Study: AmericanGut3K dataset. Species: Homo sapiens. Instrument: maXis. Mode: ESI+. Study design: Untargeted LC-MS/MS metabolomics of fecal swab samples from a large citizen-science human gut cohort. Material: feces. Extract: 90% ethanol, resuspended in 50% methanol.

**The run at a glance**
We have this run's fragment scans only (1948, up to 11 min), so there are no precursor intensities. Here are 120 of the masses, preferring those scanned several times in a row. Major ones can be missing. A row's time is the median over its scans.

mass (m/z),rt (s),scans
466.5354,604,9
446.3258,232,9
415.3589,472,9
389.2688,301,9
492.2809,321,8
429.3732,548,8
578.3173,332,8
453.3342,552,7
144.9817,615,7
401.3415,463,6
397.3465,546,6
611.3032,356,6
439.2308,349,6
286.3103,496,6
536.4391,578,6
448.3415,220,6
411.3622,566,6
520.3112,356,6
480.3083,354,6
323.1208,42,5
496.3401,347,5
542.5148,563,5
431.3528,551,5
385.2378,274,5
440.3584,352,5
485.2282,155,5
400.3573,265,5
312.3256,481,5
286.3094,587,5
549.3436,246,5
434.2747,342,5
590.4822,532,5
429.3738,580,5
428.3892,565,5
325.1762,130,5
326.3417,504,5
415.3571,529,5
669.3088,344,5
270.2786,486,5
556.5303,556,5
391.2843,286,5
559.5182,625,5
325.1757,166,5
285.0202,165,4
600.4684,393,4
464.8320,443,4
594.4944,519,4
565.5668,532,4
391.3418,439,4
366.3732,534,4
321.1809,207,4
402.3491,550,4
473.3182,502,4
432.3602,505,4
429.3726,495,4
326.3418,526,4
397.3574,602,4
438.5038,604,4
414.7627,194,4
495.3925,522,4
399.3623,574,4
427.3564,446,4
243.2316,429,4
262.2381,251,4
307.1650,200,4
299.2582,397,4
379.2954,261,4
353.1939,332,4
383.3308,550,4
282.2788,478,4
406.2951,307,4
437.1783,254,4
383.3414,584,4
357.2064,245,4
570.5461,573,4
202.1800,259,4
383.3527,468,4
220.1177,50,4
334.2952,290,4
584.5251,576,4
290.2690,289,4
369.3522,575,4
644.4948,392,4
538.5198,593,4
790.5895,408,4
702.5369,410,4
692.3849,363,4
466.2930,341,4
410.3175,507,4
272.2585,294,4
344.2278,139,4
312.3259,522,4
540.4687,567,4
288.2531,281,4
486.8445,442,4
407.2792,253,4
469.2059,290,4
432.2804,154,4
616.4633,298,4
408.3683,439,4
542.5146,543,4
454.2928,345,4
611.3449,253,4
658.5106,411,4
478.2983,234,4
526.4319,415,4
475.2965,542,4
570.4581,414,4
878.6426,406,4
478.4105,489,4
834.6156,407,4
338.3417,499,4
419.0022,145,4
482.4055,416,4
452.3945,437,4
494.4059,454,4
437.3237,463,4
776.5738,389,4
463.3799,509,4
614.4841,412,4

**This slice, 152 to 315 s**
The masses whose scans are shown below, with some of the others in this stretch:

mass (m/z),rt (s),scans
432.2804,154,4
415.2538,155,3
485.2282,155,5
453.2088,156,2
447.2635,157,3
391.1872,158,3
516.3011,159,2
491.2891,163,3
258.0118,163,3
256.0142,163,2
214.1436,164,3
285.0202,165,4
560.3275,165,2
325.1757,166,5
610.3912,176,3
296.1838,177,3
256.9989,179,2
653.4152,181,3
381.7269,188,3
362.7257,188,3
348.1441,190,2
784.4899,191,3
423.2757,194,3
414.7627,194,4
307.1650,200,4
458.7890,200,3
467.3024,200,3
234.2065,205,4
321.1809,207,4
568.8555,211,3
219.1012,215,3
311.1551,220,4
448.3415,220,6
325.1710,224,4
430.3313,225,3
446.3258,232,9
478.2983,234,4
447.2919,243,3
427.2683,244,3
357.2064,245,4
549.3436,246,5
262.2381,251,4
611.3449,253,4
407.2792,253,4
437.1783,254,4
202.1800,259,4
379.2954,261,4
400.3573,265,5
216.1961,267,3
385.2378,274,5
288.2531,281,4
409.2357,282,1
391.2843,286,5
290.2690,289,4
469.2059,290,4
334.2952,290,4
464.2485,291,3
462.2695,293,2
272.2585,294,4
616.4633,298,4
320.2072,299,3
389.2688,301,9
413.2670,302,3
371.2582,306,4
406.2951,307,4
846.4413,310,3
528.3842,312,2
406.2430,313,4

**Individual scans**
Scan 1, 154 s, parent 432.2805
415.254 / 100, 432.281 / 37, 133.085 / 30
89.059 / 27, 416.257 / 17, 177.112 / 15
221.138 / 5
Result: Likely Nonaethylene glycol, OCCOCCOCCOCCOCCOCCOCCOCCOCCO (C18H38O10, [M+NH4]+).
Peak formulas, by exact mass: 432.281 C18H42NO10+ (precursor); 415.254 C18H39O10+; 221.138 C10H21O5+; 177.112 C8H17O4+; 133.085 C6H13O3+; 89.059 C4H9O2+
Possible structures for C18H38O10 [M+NH4]+ (probability): Nonaethylene glycol, OCCOCCOCCOCCOCCOCCOCCOCCOCCO: 87%; none of these: 13%

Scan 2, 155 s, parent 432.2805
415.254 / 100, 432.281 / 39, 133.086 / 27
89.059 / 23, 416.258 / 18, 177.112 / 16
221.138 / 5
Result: Likely Nonaethylene glycol, OCCOCCOCCOCCOCCOCCOCCOCCOCCO (C18H38O10, [M+NH4]+).
Peak formulas, by exact mass: 432.281 C18H42NO10+ (precursor); 415.254 C18H39O10+; 221.138 C10H21O5+; 177.112 C8H17O4+; 133.086 C6H13O3+; 89.059 C4H9O2+
Possible structures for C18H38O10 [M+NH4]+ (probability): Nonaethylene glycol, OCCOCCOCCOCCOCCOCCOCCOCCOCCO: 87%; none of these: 13%

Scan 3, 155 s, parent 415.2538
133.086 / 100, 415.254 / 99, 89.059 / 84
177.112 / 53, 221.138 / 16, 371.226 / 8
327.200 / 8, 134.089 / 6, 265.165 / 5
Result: Elutes with scan 1, and the two masses fit one molecule, C18H38O10, as [M+NH4]+ there and [M+H]+ here. C18H38O10, seen as [M+H]+. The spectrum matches Nonaethylene glycol, OCCOCCOCCOCCOCCOCCOCCOCCOCCO (MSI level 2).
Peak formulas, by exact mass: 415.254 C18H39O10+ (precursor); 371.226 C16H35O9+; 327.200 C14H31O8+; 265.165 C12H25O6+; 221.138 C10H21O5+; 177.112 C8H17O4+; 133.086 C6H13O3+; 89.059 C4H9O2+

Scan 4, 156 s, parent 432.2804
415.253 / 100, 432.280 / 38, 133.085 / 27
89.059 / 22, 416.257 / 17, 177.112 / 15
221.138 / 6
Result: Likely Nonaethylene glycol, OCCOCCOCCOCCOCCOCCOCCOCCOCCO (C18H38O10, [M+NH4]+). Class: Organooxygen compounds.
Peak formulas, by exact mass: 432.280 C18H42NO10+ (precursor); 415.253 C18H39O10+; 221.138 C10H21O5+; 177.112 C8H17O4+; 133.085 C6H13O3+; 89.059 C4H9O2+
Possible structures for C18H38O10 [M+NH4]+ (probability): Nonaethylene glycol, OCCOCCOCCOCCOCCOCCOCCOCCOCCO: 87%; none of these: 13%

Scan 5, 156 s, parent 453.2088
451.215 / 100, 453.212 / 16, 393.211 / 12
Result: Appears at about the same time as scan 1, and the two masses fit one molecule, C18H38O10, as [M+NH4]+ there and [M+K]+ here. The ion is then C18H38KO10+.

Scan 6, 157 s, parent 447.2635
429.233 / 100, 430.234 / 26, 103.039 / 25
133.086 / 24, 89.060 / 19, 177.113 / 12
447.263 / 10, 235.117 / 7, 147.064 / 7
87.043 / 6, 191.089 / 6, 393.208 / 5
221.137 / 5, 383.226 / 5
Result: By mass alone: 103.039 C4H7O3+, 89.060 C4H9O2+, 87.043 C4H7O2+. Formula: undetermined. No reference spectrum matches.

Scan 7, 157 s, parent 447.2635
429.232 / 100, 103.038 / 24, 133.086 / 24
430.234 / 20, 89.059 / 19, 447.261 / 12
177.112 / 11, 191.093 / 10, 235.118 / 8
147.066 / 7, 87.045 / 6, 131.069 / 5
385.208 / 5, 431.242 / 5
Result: By mass alone: 133.086 C6H13O3+, 103.038 C4H7O3+, 89.059 C4H9O2+. Formula: undetermined. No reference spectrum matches.

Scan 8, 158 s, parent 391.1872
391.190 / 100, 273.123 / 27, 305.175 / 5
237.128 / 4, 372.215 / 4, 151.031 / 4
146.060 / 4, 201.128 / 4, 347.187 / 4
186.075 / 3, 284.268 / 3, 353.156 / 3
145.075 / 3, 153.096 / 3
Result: By mass alone: 145.075 C9H9N2+. Formula: undetermined. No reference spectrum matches.

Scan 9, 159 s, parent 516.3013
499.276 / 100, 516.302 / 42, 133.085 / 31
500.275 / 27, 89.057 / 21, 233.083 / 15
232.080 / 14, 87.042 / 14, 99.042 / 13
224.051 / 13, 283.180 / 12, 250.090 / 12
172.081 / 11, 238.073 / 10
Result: Likely formula C22H42O12 ([M+NH4]+, ion C22H46NO12+). A better scan would help confirm this.
Peak formulas, by exact mass: 516.302 C22H46NO12+ (precursor); 499.276 C22H43O12+; 250.090 C9H16NO7+; 233.083 C16H11NO+•; 232.080 C9H14NO6+; 133.085 C6H13O3+
Possible structures for C22H42O12 [M+NH4]+ (probability): OCCOCCOCCOCCOC1COC2C(OCCOCCOCCOCCO)COC12: 33%; O=C(CCCCC(=O)OCCOCCOCCOCCO)OCCOCCOCCOCCO: 5%; none of these: 62%

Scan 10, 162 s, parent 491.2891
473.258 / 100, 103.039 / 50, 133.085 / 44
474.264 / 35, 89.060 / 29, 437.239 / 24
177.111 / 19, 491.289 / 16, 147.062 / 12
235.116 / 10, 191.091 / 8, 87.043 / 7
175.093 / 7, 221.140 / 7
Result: Best ion formula, uncertain: C28H44O5P+. The call may need more than this one scan.

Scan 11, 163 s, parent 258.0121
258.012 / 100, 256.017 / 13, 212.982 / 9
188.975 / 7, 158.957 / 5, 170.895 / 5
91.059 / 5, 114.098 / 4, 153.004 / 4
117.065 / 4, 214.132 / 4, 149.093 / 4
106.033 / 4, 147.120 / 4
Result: Formula: undetermined. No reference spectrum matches.

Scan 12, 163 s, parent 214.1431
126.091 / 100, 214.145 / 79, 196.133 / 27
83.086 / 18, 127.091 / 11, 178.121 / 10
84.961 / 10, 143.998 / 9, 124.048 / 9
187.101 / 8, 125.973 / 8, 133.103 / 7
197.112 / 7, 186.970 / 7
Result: Precursor loses H2O to 196.133. Ranked ion formulas (unconfirmed): C11H20NO3+, score 0.84. If C11H20NO3+: fragment formulas: 196.133 C11H18NO2+, 178.121 C11H16NO+, 126.091 C7H12NO+, 83.086 C6H11+. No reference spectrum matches.

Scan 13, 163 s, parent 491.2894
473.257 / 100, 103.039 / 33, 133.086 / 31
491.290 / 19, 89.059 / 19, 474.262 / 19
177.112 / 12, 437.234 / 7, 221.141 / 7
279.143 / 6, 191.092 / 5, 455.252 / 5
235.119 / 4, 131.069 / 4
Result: Best ion formula, uncertain: C28H44O5P+. The call may need more than this one scan.

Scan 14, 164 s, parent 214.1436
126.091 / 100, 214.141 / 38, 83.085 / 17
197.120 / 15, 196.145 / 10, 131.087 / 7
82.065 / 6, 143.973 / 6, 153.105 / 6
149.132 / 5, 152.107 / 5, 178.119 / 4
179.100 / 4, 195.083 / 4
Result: Likely formula C11H19NO3 ([M+H]+, ion C11H20NO3+).
Peak formulas, by exact mass: 214.141 C11H20NO3+ (precursor); 152.107 C9H14NO+; 126.091 C7H12NO+; 83.085 C6H11+; 82.065 C5H8N+

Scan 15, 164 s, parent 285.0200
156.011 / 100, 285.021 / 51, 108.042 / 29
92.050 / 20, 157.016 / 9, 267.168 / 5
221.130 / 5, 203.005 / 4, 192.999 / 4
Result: [M+H]+ of C10H9ClN4O2S; probably Sulfachloropyridazine, Nc1ccc(S(=O)(=O)Nc2ccc(Cl)nn2)cc1 or a near isomer. Class: Benzene and substituted derivatives. A better scan would help confirm this.
Peak formulas, by exact mass: 285.021 C10H10ClN4O2S+ (precursor); 156.011 C6H6NO2S+; 108.042 C4H4N4+•; 92.050 C6H6N+

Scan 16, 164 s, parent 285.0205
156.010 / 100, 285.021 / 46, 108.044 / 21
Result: Likely Sulfachloropyridazine, Nc1ccc(S(=O)(=O)Nc2ccc(Cl)nn2)cc1 (C10H9ClN4O2S, [M+H]+). Class: Benzene and substituted derivatives.
Peak formulas, by exact mass: 285.021 C10H10ClN4O2S+ (precursor); 156.010 C6H6NO2S+; 108.044 C6H6NO+
Possible structures for C10H9ClN4O2S [M+H]+ (probability): Sulfachloropyridazine, Nc1ccc(S(=O)(=O)Nc2ccc(Cl)nn2)cc1: 88%; Sulfaclozine, Nc1ccc(S(=O)(=O)Nc2cncc(Cl)n2)cc1: 4%; none of these: 8%

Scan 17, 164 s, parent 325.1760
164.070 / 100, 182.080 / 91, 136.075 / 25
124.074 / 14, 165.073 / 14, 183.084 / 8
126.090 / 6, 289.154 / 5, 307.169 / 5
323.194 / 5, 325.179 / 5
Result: Best ion formula, uncertain: C16H25N2O5+. Another ion of the same compound would help confirm this.
Peak formulas, by exact mass: 325.179 C16H25N2O5+ (precursor); 289.154 C16H21N2O3+; 182.080 C9H12NO3+; 164.070 C9H10NO2+; 136.075 C8H10NO+; 126.090 C7H12NO+

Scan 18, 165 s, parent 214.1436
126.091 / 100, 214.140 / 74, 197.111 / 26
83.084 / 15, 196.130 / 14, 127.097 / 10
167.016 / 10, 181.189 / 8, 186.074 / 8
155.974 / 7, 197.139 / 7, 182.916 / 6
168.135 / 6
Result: By mass alone: 126.091 C7H12NO+. Ranked ion formulas (unconfirmed): C11H20NO3+, score 0.45. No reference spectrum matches.

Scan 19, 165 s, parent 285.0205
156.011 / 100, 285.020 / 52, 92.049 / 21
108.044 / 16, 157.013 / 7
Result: Likely Sulfachloropyridazine, Nc1ccc(S(=O)(=O)Nc2ccc(Cl)nn2)cc1 (C10H9ClN4O2S, [M+H]+). Class: Benzene and substituted derivatives.
Peak formulas, by exact mass: 285.020 C10H10ClN4O2S+ (precursor); 156.011 C6H6NO2S+; 108.044 C6H6NO+; 92.049 C6H6N+
Possible structures for C10H9ClN4O2S [M+H]+ (probability): Sulfachloropyridazine, Nc1ccc(S(=O)(=O)Nc2ccc(Cl)nn2)cc1: 90%; Sulfaclozine, Nc1ccc(S(=O)(=O)Nc2cncc(Cl)n2)cc1: 4%; none of these: 6%

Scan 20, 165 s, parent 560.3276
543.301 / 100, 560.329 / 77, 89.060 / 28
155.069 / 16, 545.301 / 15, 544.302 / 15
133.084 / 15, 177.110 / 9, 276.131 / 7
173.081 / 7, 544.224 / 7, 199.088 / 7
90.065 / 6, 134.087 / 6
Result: Best ion formula, uncertain: C24H50NO13+. A better scan would help confirm this.
Peak formulas, by exact mass: 560.329 C24H50NO13+ (precursor); 543.301 C24H47O13+; 173.081 C8H13O4+; 89.060 C4H9O2+

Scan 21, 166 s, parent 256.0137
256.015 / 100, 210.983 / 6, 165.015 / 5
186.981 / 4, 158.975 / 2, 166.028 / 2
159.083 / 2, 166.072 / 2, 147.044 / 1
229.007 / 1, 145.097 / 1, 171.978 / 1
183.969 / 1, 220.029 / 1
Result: Best ion formula, uncertain: C9H8Cl2N5+. A better scan would help confirm this.

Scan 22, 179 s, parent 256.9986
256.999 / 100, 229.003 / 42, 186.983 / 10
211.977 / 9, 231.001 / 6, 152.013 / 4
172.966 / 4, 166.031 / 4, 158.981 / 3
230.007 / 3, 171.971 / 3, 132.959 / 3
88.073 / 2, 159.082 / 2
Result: Likely formula C9H6Cl2N4O ([M+H]+, ion C9H7Cl2N4O+).
Peak formulas, by exact mass: 256.999 C9H7Cl2N4O+ (precursor); 229.003 C8H7Cl2N4+; 211.977 C8H4Cl2N3+; 186.983 C7H5Cl2N2+; 172.966 C6H3Cl2N2+; 171.971 C7H4Cl2N+
Possible structures for C9H6Cl2N4O [M+H]+ (probability): 3-amino-6-(2,3-dichlorophenyl)-4H-1,2,4-triazin-5-one, Nc1nnc(-c2cccc(Cl)c2Cl)c(=O)[nH]1: 48%; none of these: 52%

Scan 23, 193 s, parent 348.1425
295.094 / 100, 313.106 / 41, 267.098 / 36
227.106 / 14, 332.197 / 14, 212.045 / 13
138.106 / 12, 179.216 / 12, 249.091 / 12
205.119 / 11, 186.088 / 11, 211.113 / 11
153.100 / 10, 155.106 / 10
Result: Best ion formula, uncertain: C18H22NO6+. A better scan would help confirm this.
Peak formulas, by exact mass: 313.106 C18H17O5+; 295.094 C18H15O4+; 249.091 C17H13O2+; 227.106 C15H15O2+; 212.045 C13H8O3+•; 155.106 C9H15O2+

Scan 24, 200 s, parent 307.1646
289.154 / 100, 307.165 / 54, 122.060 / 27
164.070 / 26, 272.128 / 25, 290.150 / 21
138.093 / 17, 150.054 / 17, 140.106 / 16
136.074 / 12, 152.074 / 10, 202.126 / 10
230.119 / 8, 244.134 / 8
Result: Likely formula C16H22N2O4 ([M+H]+, ion C16H23N2O4+).
Peak formulas, by exact mass: 307.165 C16H23N2O4+ (precursor); 289.154 C16H21N2O3+; 272.128 C16H18NO3+; 244.134 C15H18NO2+; 164.070 C9H10NO2+; 150.054 C8H8NO2+; 140.106 C8H14NO+; 136.074 C8H10NO+; 122.060 C7H8NO+

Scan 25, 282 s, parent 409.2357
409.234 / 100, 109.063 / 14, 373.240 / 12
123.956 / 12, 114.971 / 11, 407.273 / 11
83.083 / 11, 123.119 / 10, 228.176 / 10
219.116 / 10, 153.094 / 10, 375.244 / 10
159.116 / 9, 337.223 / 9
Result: Composition C24H34NaO4+; not identified further. Another ion of the same compound would help confirm this.

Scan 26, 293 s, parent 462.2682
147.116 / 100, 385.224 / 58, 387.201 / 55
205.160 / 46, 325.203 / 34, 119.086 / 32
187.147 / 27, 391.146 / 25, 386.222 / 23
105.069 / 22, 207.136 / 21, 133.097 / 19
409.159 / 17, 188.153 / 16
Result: Composition C22H40NO9+; not identified further.
Peak formulas, by exact mass: 387.201 C19H31O8+; 385.224 C20H33O7+; 325.203 C21H27NO2+•; 187.147 C14H19+; 147.116 C11H15+; 119.086 C9H11+; 105.069 C8H9+

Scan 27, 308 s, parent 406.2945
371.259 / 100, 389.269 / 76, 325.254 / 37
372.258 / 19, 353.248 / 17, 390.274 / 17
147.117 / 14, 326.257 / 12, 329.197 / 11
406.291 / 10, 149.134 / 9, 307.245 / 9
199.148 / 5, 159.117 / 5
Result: Likely formula C24H36O4 ([M+NH4]+, ion C24H40NO4+).
Peak formulas, by exact mass: 406.291 C24H40NO4+ (precursor); 389.269 C24H37O4+; 371.259 C24H35O3+; 353.248 C24H33O2+; 325.254 C23H33O+; 199.148 C15H19+; 159.117 C12H15+; 147.117 C11H15+
Possible structures for C24H36O4 [M+NH4]+ (probability): 3,12-Diketocholanic acid, CC(CCC(=O)O)C1CCC2C3CCC4CC(=O)CCC4(C)C3CC(=O)C12C: 40%; 3,7-Diketocholanic acid, CC(CCC(=O)O)C1CCC2C3C(=O)CC4CC(=O)CCC4(C)C3CCC12C: 3%; none of these: 57%

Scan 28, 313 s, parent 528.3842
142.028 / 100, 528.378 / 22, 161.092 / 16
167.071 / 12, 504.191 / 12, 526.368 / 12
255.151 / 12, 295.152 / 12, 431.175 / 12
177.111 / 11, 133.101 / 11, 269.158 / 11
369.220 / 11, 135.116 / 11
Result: By mass alone: 167.071 C9H11O3+, 161.092 C6H13N2O3+, 133.101 C10H13+. Formula: undetermined. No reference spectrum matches.

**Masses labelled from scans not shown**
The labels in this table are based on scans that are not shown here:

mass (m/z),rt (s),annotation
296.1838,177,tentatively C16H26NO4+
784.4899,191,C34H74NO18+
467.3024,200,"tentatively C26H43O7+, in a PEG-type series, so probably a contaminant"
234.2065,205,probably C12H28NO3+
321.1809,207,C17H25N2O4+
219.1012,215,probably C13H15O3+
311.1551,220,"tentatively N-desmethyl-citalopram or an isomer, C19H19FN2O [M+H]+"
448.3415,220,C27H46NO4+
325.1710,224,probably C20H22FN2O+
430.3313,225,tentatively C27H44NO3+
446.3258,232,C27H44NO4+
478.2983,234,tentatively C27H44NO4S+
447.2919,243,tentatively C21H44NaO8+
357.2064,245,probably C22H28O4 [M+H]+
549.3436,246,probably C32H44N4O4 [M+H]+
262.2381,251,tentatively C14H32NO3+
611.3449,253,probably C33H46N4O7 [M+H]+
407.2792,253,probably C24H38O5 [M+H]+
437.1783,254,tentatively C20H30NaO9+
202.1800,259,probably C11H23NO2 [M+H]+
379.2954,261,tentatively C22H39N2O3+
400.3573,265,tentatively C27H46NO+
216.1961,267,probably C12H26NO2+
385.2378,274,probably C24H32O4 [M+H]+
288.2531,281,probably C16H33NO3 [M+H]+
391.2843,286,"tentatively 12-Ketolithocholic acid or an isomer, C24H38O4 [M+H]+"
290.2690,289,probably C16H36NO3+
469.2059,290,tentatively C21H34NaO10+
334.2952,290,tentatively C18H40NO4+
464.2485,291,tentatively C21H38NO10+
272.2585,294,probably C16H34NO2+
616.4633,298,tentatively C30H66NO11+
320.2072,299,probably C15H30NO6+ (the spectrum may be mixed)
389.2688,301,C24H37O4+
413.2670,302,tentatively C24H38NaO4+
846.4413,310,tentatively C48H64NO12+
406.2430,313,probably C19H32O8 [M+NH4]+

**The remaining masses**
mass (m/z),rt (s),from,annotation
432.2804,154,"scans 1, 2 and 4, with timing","probably [M+NH4]+ of the molecule that gives 415.2538 (putatively Nonaethylene glycol), usually a lab contaminant"
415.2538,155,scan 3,"putatively Nonaethylene glycol, C18H38O10 [M+H]+, usually a lab contaminant"
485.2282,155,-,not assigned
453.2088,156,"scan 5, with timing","probably [M+K]+ of the molecule that gives 415.2538 (putatively Nonaethylene glycol), usually a lab contaminant"
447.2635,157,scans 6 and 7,not assigned
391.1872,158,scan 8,not assigned
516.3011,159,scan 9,"probably C22H42O12 [M+NH4]+, in a PEG-type series, so probably a contaminant"
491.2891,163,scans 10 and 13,tentatively C28H44O5P+
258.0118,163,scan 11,not assigned
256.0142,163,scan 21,tentatively C9H8Cl2N5+
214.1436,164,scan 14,probably C11H19NO3 [M+H]+
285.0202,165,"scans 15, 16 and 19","likely Sulfachloropyridazine or an isomer, C10H9ClN4O2S [M+H]+, often an added standard"
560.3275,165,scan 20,"tentatively C24H50NO13+, in a PEG-type series, so probably a contaminant"
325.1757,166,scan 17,tentatively C16H25N2O5+
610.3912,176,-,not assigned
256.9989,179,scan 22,probably C9H6Cl2N4O [M+H]+
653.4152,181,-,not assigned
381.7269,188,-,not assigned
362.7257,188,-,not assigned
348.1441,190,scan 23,tentatively C18H22NO6+
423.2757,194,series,"probably a PEG-type polymer or detergent, in a series 44.026 Da apart in neutral mass"
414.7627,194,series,"probably a PEG-type polymer or detergent, in a series 44.026 Da apart in neutral mass"
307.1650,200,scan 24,probably C16H22N2O4 [M+H]+
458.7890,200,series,"probably a PEG-type polymer or detergent, in a series 44.026 Da apart in neutral mass"
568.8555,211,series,"probably a PEG-type polymer or detergent, in a series 44.026 Da apart in neutral mass"
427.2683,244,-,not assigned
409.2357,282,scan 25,probably C24H34NaO4+
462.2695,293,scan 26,C22H40NO9+
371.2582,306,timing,probably [M+H-H2O]+ of the molecule that gives 406.2951 (C24H36O4)
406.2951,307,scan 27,probably C24H36O4 [M+NH4]+
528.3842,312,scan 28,not assigned

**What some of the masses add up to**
- At 155 s, 3 masses probably come from one molecule, putatively Nonaethylene glycol (C18H38O10), usually a lab contaminant: 415.2538 [M+H]+, 432.2804 [M+NH4]+ and 453.2088 [M+K]+.
- At 307 s, 2 masses probably come from one molecule, C24H36O4: 406.2951 [M+NH4]+ and 371.2582 [M+H-H2O]+.